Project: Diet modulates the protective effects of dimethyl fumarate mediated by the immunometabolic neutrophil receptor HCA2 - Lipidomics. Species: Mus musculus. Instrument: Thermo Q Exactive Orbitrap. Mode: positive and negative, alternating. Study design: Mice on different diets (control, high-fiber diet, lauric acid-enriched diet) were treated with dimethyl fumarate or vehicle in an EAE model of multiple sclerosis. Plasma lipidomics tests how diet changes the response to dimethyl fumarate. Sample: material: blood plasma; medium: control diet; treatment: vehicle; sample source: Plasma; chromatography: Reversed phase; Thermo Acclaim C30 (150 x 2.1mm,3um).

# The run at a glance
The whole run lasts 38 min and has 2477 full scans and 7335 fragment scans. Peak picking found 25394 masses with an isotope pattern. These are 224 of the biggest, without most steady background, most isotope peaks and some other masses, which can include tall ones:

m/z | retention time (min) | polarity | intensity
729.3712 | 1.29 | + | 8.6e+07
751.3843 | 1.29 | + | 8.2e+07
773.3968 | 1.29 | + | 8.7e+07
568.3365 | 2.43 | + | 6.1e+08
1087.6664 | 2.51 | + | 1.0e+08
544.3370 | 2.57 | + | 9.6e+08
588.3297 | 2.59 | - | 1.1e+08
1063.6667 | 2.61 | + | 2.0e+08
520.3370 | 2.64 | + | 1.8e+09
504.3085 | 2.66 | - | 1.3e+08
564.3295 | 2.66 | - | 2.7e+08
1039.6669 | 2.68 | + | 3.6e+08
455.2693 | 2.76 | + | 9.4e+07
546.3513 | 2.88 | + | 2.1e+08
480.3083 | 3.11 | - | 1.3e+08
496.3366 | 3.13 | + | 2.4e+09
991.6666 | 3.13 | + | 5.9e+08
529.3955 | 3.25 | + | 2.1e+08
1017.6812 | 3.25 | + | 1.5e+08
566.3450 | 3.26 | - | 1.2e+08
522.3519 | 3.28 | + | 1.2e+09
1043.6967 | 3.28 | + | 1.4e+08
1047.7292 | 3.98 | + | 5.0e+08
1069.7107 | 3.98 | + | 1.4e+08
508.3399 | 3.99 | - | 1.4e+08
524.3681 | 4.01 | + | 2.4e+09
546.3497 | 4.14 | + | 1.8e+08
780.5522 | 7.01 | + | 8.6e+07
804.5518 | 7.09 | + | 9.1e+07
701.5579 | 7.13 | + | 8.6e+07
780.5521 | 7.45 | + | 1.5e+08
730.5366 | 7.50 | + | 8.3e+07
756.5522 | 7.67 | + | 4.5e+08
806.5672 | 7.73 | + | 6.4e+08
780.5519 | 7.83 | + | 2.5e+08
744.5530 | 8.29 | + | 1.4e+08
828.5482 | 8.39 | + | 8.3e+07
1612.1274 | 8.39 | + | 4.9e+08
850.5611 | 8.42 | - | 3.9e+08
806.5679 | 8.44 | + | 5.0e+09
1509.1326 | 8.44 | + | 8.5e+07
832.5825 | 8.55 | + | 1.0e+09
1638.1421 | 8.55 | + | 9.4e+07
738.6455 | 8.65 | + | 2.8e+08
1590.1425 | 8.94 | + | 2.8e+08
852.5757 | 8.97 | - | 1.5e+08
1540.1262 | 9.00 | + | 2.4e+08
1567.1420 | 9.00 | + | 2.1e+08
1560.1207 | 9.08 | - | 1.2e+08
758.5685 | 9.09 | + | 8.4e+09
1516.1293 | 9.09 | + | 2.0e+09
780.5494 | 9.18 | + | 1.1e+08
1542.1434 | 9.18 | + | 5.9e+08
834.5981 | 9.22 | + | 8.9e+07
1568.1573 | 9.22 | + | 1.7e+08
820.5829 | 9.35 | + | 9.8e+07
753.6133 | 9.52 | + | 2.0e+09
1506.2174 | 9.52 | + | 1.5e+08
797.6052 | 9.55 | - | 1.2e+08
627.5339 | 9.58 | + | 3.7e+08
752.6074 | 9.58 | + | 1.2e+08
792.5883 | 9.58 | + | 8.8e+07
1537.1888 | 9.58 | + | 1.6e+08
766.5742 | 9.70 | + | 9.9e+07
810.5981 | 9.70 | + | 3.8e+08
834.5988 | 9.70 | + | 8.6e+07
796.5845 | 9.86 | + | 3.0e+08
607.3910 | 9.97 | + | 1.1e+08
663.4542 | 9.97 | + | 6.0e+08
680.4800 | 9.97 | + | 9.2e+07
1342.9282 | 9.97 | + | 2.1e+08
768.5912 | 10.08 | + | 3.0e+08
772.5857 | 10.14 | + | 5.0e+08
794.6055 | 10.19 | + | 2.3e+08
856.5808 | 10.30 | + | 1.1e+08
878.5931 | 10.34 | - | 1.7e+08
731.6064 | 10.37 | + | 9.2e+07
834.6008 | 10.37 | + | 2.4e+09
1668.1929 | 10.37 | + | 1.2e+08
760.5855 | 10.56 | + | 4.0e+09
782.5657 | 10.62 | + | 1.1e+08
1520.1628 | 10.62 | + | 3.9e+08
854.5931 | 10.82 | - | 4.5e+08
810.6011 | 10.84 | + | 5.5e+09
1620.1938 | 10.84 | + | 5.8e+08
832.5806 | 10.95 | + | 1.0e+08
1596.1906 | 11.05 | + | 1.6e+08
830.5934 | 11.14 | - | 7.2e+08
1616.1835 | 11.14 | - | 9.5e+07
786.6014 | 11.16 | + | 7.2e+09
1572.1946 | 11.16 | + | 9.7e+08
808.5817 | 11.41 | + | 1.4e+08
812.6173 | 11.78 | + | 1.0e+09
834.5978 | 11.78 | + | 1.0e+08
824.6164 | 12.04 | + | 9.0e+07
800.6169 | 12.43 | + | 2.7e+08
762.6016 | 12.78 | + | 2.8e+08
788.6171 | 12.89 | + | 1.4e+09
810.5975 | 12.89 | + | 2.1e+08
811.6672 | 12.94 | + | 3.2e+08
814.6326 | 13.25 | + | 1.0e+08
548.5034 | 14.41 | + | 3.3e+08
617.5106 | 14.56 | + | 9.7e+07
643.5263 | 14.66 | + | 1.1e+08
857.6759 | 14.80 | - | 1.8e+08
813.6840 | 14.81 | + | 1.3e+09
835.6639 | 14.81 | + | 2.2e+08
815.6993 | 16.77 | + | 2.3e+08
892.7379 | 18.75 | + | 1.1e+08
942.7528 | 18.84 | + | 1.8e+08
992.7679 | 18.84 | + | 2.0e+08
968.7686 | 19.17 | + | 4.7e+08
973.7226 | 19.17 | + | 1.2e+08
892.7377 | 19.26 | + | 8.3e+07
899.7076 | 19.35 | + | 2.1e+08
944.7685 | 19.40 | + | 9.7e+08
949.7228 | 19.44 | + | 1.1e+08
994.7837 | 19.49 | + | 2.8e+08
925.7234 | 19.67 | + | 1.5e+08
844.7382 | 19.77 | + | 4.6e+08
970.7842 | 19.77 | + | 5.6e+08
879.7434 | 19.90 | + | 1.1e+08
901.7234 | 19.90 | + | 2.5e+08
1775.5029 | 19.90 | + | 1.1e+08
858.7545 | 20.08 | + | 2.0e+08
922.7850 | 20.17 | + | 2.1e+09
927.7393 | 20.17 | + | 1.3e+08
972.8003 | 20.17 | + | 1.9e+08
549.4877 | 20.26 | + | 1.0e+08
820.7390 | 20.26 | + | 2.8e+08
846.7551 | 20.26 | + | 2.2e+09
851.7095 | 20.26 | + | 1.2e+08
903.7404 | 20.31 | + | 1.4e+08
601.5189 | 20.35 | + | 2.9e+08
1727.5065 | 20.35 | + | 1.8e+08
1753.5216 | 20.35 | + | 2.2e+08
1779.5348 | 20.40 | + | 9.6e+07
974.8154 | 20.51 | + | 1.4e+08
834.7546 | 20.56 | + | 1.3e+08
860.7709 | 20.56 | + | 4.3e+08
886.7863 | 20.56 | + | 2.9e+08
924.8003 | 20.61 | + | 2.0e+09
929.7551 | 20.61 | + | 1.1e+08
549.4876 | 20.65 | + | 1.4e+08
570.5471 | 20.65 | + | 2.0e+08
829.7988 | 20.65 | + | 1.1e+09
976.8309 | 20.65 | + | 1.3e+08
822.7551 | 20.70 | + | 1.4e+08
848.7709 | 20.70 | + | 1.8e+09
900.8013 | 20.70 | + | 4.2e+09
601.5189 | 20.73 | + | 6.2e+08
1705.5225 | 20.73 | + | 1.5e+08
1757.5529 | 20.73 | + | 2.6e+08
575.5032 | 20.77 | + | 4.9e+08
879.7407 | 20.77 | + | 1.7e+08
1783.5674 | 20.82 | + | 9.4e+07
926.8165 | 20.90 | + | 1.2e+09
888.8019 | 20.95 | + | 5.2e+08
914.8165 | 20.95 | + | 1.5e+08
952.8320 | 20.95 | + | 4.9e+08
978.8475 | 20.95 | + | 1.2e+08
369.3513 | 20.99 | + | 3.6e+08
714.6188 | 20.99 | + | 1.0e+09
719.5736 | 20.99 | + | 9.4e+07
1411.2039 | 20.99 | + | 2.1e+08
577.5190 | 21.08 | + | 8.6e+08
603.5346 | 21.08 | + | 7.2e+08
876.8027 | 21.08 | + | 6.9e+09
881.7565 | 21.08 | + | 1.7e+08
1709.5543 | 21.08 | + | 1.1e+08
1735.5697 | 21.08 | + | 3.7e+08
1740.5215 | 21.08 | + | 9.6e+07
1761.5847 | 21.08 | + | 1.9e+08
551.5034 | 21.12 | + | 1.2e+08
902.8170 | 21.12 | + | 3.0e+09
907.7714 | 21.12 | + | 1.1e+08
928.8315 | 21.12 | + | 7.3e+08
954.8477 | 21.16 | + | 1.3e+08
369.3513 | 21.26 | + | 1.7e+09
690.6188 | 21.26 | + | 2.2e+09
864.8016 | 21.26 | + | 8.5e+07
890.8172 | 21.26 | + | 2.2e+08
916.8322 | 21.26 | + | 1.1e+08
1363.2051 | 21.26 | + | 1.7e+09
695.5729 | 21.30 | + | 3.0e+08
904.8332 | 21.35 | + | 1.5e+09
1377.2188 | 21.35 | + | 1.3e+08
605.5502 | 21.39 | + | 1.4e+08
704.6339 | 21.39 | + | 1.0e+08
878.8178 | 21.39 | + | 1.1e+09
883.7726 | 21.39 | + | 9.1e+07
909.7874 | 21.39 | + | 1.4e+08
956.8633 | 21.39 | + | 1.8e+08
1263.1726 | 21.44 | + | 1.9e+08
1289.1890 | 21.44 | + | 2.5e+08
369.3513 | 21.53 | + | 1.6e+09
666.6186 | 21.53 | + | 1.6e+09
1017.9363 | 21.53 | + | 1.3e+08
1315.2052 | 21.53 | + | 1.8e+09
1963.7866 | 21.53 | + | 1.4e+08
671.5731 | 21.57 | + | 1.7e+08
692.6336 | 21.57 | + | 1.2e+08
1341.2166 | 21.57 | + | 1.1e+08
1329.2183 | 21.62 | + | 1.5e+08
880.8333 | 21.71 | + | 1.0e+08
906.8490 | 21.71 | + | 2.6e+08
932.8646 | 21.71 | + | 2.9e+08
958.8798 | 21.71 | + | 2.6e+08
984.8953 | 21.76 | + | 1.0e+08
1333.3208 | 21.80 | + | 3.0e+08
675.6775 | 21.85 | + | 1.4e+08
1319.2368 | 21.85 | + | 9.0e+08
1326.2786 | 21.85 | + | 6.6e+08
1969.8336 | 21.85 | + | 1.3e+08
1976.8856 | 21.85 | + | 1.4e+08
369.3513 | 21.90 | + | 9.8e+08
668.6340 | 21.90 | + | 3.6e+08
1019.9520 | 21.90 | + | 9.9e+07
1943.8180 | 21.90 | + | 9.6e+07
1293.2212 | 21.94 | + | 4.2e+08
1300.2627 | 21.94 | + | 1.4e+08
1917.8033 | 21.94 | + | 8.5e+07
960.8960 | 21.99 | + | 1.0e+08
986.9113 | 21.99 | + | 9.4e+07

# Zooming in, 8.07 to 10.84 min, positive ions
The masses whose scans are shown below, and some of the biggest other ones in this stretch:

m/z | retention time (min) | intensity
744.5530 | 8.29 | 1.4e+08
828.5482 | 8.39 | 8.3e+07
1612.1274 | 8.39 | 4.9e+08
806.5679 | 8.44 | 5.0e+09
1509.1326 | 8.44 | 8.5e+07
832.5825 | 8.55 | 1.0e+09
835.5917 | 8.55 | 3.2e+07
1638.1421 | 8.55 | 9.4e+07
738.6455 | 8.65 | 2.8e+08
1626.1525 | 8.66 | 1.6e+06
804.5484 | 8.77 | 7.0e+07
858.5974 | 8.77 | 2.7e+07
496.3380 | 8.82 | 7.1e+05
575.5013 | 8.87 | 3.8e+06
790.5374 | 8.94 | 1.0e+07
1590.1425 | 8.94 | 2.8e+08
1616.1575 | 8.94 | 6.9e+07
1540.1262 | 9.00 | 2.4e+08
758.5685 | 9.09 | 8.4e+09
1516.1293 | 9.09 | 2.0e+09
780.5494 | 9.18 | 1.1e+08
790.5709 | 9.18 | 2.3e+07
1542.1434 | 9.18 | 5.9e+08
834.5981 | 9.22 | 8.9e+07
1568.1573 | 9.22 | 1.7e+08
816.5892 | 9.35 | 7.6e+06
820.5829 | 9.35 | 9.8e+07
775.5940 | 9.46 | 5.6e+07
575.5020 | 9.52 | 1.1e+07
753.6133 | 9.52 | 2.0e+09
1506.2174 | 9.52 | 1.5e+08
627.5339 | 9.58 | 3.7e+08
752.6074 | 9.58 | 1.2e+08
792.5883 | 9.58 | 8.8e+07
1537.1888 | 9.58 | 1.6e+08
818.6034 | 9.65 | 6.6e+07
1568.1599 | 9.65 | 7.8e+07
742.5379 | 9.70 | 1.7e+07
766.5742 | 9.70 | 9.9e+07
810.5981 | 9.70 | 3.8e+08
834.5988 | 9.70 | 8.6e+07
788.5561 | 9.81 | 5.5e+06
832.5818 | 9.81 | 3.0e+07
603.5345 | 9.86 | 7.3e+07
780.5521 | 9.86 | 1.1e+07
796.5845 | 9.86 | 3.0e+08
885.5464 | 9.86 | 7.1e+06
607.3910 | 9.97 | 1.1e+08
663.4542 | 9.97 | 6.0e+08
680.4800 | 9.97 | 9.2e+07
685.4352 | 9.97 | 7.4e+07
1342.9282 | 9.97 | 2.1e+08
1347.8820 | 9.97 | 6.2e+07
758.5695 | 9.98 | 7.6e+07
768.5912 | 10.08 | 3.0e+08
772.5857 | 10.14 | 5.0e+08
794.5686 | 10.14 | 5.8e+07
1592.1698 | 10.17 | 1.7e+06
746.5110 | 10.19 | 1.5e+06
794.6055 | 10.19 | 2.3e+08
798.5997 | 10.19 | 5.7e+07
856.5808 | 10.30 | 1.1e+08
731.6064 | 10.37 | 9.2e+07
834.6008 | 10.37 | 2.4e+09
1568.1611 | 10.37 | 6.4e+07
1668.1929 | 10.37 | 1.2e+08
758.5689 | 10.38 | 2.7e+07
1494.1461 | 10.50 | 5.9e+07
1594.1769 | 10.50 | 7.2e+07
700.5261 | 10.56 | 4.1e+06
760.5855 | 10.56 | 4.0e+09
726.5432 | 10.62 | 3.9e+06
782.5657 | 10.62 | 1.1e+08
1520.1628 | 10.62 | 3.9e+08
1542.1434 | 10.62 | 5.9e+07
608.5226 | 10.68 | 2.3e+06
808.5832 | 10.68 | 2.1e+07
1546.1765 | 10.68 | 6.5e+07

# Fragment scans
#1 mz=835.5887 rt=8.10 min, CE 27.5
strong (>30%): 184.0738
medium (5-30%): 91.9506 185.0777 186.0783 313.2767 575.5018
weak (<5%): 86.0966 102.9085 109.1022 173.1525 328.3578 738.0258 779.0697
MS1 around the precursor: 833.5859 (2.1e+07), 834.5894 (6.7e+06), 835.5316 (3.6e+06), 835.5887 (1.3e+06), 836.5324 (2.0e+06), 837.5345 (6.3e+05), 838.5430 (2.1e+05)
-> Ion formula probably C47H84N2O8P+. The spectrum may be mixed.
Peaks: 184.0738: C5H15NO4P+; 86.0966: C5H12N+

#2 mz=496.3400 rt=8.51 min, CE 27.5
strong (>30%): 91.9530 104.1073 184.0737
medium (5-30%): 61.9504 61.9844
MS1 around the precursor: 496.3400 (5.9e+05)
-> Level 3: LPC 16:0 | C24H50NO7P | [M+H]+.
Peaks: 184.0737: C5H15NO4P+; 104.1073: C5H14NO+

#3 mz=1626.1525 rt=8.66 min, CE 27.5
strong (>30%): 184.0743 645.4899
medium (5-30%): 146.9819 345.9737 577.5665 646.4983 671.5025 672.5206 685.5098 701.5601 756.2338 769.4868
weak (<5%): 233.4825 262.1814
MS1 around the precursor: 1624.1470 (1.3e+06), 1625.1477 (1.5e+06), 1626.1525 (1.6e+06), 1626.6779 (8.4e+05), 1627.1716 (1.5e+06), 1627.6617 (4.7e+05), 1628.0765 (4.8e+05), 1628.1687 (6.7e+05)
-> Ion formula probably C88H168N2NaO18P2+. Another ion of the same compound would help confirm this.
Peaks: 146.9819: C2H5NaO4P+

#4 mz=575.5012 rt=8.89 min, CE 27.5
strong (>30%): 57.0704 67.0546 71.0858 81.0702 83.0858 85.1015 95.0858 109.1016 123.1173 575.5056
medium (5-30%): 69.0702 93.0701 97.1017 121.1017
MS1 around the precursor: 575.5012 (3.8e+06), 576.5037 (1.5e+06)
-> Ion C37H67O4+, likely [M+H-H2O]+ of C37H68O5; structure open.
Peaks: 575.5056: precursor; 123.1173: C9H15+; 121.1017: C9H13+; 109.1016: C8H13+; 97.1017: C7H13+; 95.0858: C7H11+; 93.0701: C7H9+; 85.1015: C6H13+; 83.0858: C6H11+; 81.0702: C6H9+; 71.0858: C5H11+; 69.0702: C5H9+; 67.0546: C5H7+; 57.0704: C4H9+

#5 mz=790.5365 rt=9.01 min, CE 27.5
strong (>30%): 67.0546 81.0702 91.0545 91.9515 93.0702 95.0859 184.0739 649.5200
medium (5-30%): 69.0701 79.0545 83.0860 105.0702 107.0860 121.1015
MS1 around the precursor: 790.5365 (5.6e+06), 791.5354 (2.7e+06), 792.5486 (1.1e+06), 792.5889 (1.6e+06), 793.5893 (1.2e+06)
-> The ion is C45H77NO8P+.
Peaks: 649.5200: C43H69O4+; 184.0739: C5H15NO4P+; 121.1015: C9H13+; 107.0860: C8H11+; 105.0702: C8H9+; 95.0859: C7H11+; 93.0702: C7H9+; 91.0545: C7H7+; 83.0860: C6H11+; 81.0702: C6H9+; 79.0545: C6H7+; 69.0701: C5H9+; 67.0546: C5H7+

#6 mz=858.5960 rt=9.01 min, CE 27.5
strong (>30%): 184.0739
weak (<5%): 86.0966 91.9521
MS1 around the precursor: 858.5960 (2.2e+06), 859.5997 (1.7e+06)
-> PC 42:8, C50H84NO8P, [M+H]+; phosphatidylcholine by its class-specific fragments.
Peaks: 184.0739: C5H15NO4P+; 86.0966: C5H12N+

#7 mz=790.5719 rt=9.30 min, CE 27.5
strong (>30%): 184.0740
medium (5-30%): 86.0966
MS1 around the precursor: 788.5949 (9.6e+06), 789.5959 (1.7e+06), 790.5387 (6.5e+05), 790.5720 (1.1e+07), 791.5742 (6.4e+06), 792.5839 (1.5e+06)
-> Lipid: PC O-38:7 (C46H80NO7P, [M+H]+). Sum composition; the individual chains are not resolved.
Peaks: 184.0740: C5H15NO4P+; 86.0966: C5H12N+

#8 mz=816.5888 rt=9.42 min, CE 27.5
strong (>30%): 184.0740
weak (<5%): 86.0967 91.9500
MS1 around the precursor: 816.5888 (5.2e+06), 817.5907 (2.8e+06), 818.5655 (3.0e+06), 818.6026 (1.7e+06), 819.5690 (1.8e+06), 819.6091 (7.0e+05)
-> Level 3: PC O-40:8 | C48H82NO7P | [M+H]+.
Peaks: 184.0740: C5H15NO4P+; 86.0967: C5H12N+

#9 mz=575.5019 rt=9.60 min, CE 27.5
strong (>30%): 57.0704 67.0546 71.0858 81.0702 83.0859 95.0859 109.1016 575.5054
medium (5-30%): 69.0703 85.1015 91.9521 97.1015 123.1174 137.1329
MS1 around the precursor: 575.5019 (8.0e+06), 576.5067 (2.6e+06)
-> Ion C37H67O4+, likely [M+H-H2O]+ of C37H68O5; structure open.
Peaks: 575.5054: precursor; 137.1329: C10H17+; 123.1174: C9H15+; 109.1016: C8H13+; 97.1015: C7H13+; 95.0859: C7H11+; 85.1015: C6H13+; 83.0859: C6H11+; 81.0702: C6H9+; 71.0858: C5H11+; 69.0703: C5H9+; 67.0546: C5H7+; 57.0704: C4H9+

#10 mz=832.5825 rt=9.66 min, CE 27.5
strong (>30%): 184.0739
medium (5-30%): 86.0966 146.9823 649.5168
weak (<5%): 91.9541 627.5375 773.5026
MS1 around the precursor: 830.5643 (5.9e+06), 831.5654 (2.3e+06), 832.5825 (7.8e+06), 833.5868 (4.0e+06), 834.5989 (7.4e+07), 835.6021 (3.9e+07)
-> Ion C48H83NO8P+, likely [M+H]+ of C48H82NO8P; structure open.
Peaks: 627.5375: C41H71O4+; 184.0739: C5H15NO4P+; 86.0966: C5H12N+

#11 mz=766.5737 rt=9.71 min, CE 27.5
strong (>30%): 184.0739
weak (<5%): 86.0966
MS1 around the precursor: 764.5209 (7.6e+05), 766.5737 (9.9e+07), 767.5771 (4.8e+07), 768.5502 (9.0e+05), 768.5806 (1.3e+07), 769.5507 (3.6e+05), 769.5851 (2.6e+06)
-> The ion is C44H81NO7P+. Likely class: Glycerophospholipids.
Peaks: 184.0739: C5H15NO4P+; 86.0966: C5H12N+

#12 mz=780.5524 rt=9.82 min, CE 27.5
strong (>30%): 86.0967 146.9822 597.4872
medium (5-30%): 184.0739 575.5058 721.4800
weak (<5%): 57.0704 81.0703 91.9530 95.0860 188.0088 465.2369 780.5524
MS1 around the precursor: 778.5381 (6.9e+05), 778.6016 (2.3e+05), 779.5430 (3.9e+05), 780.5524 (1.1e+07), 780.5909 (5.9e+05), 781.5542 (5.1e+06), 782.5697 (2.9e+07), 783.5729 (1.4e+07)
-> Ion C42H80NNaO8P+, likely [M+Na]+ of C42H80NO8P; structure open. Likely class: Glycerophospholipids.
Peaks: 780.5524: precursor; 721.4800: C39H71NaO8P+ (loss of C3H9N); 465.2369: C23H39NaO6P+; 146.9822: C2H5NaO4P+; 95.0860: C7H11+; 86.0967: C5H12N+

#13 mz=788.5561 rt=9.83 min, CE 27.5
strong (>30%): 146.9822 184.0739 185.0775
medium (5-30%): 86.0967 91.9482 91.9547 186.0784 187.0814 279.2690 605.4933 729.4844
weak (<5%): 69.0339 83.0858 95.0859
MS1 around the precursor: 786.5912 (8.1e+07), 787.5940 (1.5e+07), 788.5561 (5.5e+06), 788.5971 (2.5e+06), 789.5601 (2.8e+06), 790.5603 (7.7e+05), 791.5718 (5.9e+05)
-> The ion is C44H80NNaO7P+.
Peaks: 729.4844: C41H71NaO7P+ (loss of C3H9N); 146.9822: C2H5NaO4P+; 95.0859: C7H11+; 86.0967: C5H12N+; 69.0339: C4H5O+

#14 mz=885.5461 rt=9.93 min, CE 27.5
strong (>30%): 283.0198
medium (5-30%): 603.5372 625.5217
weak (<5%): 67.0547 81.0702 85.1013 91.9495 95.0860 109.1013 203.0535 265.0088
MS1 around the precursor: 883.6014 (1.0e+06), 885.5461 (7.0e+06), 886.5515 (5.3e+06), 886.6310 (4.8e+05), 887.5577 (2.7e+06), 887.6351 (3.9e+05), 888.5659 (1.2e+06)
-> Ion C45H83NaO13P+, likely [M+Na]+ of C45H83O13P; structure open.
Peaks: 283.0198: C6H13NaO9P+; 265.0088: C6H11NaO8P+

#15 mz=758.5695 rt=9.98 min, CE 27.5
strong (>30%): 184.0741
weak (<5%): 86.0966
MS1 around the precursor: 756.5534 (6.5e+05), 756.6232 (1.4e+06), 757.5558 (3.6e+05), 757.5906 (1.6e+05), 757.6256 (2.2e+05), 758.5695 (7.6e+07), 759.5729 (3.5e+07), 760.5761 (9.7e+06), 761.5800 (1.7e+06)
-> Lipid PC 34:2 (C42H80NO8P, [M+H]+); chains and positions are not fixed.
Peaks: 184.0741: C5H15NO4P+

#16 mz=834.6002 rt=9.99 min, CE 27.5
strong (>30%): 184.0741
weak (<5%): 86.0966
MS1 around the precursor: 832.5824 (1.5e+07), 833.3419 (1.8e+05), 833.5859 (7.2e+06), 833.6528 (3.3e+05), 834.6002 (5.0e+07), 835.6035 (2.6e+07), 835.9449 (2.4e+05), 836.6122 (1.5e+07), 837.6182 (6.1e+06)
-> Ion C48H85NO8P+, likely [M+H]+ of C48H84NO8P; structure open.
Peaks: 184.0741: C5H15NO4P+; 86.0966: C5H12N+

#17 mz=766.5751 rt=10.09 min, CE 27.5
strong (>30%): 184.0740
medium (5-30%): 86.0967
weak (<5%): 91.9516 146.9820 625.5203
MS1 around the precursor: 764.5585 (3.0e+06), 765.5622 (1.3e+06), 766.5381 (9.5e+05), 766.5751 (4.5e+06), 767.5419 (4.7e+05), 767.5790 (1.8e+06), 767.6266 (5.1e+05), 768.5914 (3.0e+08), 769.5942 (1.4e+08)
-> The ion is C44H81NO7P+.
Peaks: 184.0740: C5H15NO4P+; 86.0967: C5H12N+

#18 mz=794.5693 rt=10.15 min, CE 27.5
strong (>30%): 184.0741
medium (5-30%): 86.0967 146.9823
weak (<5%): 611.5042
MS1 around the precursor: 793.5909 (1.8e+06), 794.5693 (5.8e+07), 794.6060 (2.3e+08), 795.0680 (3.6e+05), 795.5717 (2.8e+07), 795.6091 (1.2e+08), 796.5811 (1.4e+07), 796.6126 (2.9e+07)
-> The ion is C43H82NNaO8P+. Likely class: Glycerophospholipids. Another ion of the same compound would help confirm this.
Peaks: 146.9823: C2H5NaO4P+; 86.0967: C5H12N+

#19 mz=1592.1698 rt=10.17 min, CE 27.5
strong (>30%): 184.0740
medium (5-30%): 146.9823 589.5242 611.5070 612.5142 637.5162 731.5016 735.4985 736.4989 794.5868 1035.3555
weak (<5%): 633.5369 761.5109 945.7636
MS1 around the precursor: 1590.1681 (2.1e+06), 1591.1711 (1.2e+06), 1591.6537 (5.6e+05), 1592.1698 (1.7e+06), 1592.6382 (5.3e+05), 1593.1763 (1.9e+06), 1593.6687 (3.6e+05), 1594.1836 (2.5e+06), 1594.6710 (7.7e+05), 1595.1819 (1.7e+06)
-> Ion formula probably C90H165N2O16P2+.
Peaks: 184.0740: C5H15NO4P+

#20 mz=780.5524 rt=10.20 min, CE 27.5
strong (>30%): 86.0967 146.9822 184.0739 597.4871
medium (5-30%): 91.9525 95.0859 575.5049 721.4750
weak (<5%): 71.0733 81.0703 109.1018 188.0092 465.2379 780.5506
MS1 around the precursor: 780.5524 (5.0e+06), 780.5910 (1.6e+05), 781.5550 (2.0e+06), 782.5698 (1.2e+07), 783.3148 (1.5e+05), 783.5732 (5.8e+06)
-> Ion C42H80NNaO8P+, likely [M+Na]+ of C42H80NO8P; structure open.
Peaks: 780.5506: precursor; 721.4750: C39H71NaO8P+ (loss of C3H9N); 465.2379: C23H39NaO6P+; 146.9822: C2H5NaO4P+; 95.0859: C7H11+; 86.0967: C5H12N+

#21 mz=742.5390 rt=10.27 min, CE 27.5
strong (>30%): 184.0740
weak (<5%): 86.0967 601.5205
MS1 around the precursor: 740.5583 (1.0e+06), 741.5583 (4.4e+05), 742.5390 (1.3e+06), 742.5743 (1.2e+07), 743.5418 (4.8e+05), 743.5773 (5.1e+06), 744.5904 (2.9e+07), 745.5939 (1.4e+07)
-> Lipid PE 36:3 (C41H76NO8P, [M+H]+); chains and positions are not fixed.
Peaks: 184.0740: C5H15NO4P+

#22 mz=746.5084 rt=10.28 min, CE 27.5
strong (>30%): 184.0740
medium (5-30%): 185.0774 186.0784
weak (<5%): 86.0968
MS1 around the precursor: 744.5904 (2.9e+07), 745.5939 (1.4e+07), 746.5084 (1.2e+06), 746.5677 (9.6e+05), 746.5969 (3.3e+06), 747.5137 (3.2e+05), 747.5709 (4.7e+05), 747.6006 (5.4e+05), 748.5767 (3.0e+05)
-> The ion is C41H74NNaO7P+. Likely class: Glycerophospholipids. Another ion of the same compound would help confirm this.

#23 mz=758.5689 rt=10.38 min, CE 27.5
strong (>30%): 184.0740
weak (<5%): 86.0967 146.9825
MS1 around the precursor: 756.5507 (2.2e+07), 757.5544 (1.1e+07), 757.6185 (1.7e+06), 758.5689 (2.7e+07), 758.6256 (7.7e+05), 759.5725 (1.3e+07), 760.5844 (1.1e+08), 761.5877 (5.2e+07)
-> Lipid PC 34:2 (C42H80NO8P, [M+H]+); chains and positions are not fixed.
Peaks: 184.0740: C5H15NO4P+; 86.0967: C5H12N+

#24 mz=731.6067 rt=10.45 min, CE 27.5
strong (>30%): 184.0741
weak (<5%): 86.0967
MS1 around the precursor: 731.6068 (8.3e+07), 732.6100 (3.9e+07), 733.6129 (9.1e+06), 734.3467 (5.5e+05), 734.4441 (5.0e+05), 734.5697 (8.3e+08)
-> The ion is C41H84N2O6P+.
Peaks: 184.0741: C5H15NO4P+

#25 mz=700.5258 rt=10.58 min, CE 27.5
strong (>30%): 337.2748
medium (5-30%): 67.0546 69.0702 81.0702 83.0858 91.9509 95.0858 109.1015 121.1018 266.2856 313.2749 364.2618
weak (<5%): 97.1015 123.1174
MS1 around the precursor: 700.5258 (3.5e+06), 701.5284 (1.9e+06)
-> The ion is C39H75NO7P+.
Peaks: 337.2748: C21H37O3+; 313.2749: C19H37O3+; 266.2856: C18H36N+; 123.1174: C9H15+; 121.1018: C9H13+; 109.1015: C8H13+; 97.1015: C7H13+; 95.0858: C7H11+; 83.0858: C6H11+; 81.0702: C6H9+; 69.0702: C5H9+; 67.0546: C5H7+

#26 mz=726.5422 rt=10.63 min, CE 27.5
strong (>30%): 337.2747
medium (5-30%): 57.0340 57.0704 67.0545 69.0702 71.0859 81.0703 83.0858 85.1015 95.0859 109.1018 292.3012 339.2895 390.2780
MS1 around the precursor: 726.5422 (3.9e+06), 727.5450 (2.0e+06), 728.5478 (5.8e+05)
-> Ion C41H77NO7P+, likely [M+H]+ of C41H76NO7P; structure open. Likely class: Glycerophospholipids.
Peaks: 339.2895: C21H39O3+; 337.2747: C21H37O3+; 292.3012: C20H38N+; 109.1018: C8H13+; 95.0859: C7H11+; 85.1015: C6H13+; 83.0858: C6H11+; 81.0703: C6H9+; 71.0859: C5H11+; 69.0702: C5H9+; 67.0545: C5H7+; 57.0704: C4H9+; 57.0340: C3H5O+

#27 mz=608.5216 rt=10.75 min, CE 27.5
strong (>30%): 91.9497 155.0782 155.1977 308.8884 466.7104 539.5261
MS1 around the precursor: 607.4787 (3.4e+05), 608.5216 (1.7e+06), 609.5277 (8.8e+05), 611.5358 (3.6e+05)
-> Likely inorganic or metal-containing ion.

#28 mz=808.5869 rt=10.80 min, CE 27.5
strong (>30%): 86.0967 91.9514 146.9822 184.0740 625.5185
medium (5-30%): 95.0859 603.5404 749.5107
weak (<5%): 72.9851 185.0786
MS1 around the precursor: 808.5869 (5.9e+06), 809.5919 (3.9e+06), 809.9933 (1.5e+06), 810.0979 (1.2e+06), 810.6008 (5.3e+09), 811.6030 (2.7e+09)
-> Ion formula probably C44H84NNaO8P+.
Peaks: 749.5107: C41H75NaO8P+ (loss of C3H9N); 146.9822: C2H5NaO4P+; 95.0859: C7H11+; 86.0967: C5H12N+

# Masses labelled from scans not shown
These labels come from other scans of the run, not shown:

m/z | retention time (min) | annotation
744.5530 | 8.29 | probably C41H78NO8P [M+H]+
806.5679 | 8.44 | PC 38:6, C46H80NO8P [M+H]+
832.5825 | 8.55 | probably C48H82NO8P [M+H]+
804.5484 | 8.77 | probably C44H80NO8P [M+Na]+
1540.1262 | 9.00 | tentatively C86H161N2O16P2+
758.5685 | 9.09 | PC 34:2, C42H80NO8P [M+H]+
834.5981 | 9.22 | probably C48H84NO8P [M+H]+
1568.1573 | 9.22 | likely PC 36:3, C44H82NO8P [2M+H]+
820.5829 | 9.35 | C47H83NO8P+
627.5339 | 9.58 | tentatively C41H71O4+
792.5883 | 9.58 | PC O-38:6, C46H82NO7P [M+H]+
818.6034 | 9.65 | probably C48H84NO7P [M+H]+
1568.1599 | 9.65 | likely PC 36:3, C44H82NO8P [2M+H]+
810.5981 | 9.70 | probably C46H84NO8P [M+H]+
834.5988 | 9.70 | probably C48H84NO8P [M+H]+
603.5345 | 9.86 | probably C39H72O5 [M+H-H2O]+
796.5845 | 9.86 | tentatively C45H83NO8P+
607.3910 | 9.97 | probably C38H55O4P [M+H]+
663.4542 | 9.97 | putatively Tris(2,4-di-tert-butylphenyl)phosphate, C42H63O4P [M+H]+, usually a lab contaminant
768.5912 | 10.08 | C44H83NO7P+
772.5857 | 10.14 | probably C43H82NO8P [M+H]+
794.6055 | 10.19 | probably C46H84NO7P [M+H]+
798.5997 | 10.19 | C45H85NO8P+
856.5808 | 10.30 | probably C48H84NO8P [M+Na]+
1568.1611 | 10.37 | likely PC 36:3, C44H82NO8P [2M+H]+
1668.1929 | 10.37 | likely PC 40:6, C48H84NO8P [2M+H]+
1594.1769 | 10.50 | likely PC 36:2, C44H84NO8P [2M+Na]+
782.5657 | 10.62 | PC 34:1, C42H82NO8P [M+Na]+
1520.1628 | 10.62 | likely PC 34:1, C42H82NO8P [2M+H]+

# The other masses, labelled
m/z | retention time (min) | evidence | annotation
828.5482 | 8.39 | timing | probably [M+Na]+ of the molecule that gives 806.5679 (PC 38:6)
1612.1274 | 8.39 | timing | probably [2M+H]+ of the molecule that gives 806.5679 (PC 38:6)
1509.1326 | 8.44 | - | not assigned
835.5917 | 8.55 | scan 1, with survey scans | probably an isotope peak of 832.5825, and not the ion that its scan alone suggests
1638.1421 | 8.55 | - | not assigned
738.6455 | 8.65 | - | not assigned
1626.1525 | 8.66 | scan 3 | tentatively C88H168N2NaO18P2+
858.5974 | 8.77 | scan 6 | PC 42:8, C50H84NO8P [M+H]+
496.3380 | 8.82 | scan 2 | LPC 16:0, C24H50NO7P [M+H]+
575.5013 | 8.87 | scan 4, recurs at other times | probably C37H68O5 [M+H-H2O]+ (perhaps background, or a peak's tail)
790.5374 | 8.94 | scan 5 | C45H77NO8P+
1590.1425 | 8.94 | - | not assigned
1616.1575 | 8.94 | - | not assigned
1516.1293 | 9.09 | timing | probably [2M+H]+ of the molecule that gives 758.5685 (PC 34:2)
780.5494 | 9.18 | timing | probably [M+Na]+ of the molecule that gives 758.5685 (PC 34:2)
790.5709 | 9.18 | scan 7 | PC O-38:7, C46H80NO7P [M+H]+
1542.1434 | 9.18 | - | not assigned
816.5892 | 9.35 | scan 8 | PC O-40:8, C48H82NO7P [M+H]+
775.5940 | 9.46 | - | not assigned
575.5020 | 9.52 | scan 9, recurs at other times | probably C37H68O5 [M+H-H2O]+ (perhaps background, or a peak's tail)
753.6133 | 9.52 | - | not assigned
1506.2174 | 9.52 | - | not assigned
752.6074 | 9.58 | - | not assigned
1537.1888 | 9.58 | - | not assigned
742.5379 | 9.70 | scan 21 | PE 36:3, C41H76NO8P [M+H]+
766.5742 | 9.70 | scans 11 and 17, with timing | probably [M+H-H2O]+ of the molecule that gives 1568.1599 (likely PC 36:3)
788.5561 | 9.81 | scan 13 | C44H80NNaO7P+
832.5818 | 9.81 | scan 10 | probably C48H82NO8P [M+H]+
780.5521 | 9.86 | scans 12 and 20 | probably C42H80NO8P [M+Na]+
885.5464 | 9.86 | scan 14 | probably C45H83O13P [M+Na]+
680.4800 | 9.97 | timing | probably [M+NH4]+ of the molecule that gives 663.4542 (putatively Tris(2,4-di-tert-butylphenyl)phosphate), usually a lab contaminant
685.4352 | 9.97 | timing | probably [M+Na]+ of the molecule that gives 663.4542 (putatively Tris(2,4-di-tert-butylphenyl)phosphate), usually a lab contaminant
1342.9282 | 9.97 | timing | probably [2M+NH4]+ of the molecule that gives 663.4542 (putatively Tris(2,4-di-tert-butylphenyl)phosphate), usually a lab contaminant
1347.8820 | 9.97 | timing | probably [2M+Na]+ of the molecule that gives 663.4542 (putatively Tris(2,4-di-tert-butylphenyl)phosphate), usually a lab contaminant
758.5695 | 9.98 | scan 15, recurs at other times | PC 34:2, C42H80NO8P [M+H]+ (perhaps background, or a peak's tail)
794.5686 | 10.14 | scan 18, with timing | probably [M+Na]+ of the molecule that gives 772.5857 (C43H82NO8P)
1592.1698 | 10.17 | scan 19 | tentatively C90H165N2O16P2+
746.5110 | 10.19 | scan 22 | probably C41H74NNaO7P+
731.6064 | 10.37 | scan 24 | C41H84N2O6P+
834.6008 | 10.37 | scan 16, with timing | probably [M+H]+ of the molecule that gives 1668.1929 (likely PC 40:6)
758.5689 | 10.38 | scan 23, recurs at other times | PC 34:2, C42H80NO8P [M+H]+ (perhaps background, or a peak's tail)
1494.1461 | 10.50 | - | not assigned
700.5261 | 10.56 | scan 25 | C39H75NO7P+
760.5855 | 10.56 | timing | probably [M+H]+ of the molecule that gives 782.5657 (PC 34:1)
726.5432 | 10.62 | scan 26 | probably C41H76NO7P [M+H]+
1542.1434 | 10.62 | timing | probably [2M+Na]+ of the molecule that gives 782.5657 (PC 34:1)
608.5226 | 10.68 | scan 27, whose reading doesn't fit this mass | not assigned
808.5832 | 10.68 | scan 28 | tentatively C44H84NNaO8P+
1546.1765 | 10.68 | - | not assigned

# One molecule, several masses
- At 8.44 min, 3 masses probably come from one molecule, PC 38:6 (C46H80NO8P): 806.5679 [M+H]+, 828.5482 [M+Na]+ and 1612.1274 [2M+H]+.
- At 9.09 min, 3 masses probably come from one molecule, PC 34:2 (C42H80NO8P): 758.5685 [M+H]+, 780.5494 [M+Na]+ and 1516.1293 [2M+H]+.
- At 9.65 min, 2 masses probably come from one molecule, likely PC 36:3 (C44H82NO8P): 1568.1599 [2M+H]+ and 766.5742 [M+H-H2O]+.
- At 9.97 min, 5 masses probably come from one molecule, putatively Tris(2,4-di-tert-butylphenyl)phosphate (C42H63O4P), usually a lab contaminant: 663.4542 [M+H]+, 685.4352 [M+Na]+, 680.4800 [M+NH4]+, 1347.8820 [2M+Na]+ and 1342.9282 [2M+NH4]+.
- At 10.14 min, 2 masses probably come from one molecule, C43H82NO8P: 772.5857 [M+H]+ and 794.5686 [M+Na]+.
- At 10.37 min, 2 masses probably come from one molecule, likely PC 40:6 (C48H84NO8P): 1668.1929 [2M+H]+ and 834.6008 [M+H]+.
- At 10.62 min, 3 masses probably come from one molecule, PC 34:1 (C42H82NO8P): 782.5657 [M+Na]+, 760.5855 [M+H]+ and 1542.1434 [2M+Na]+.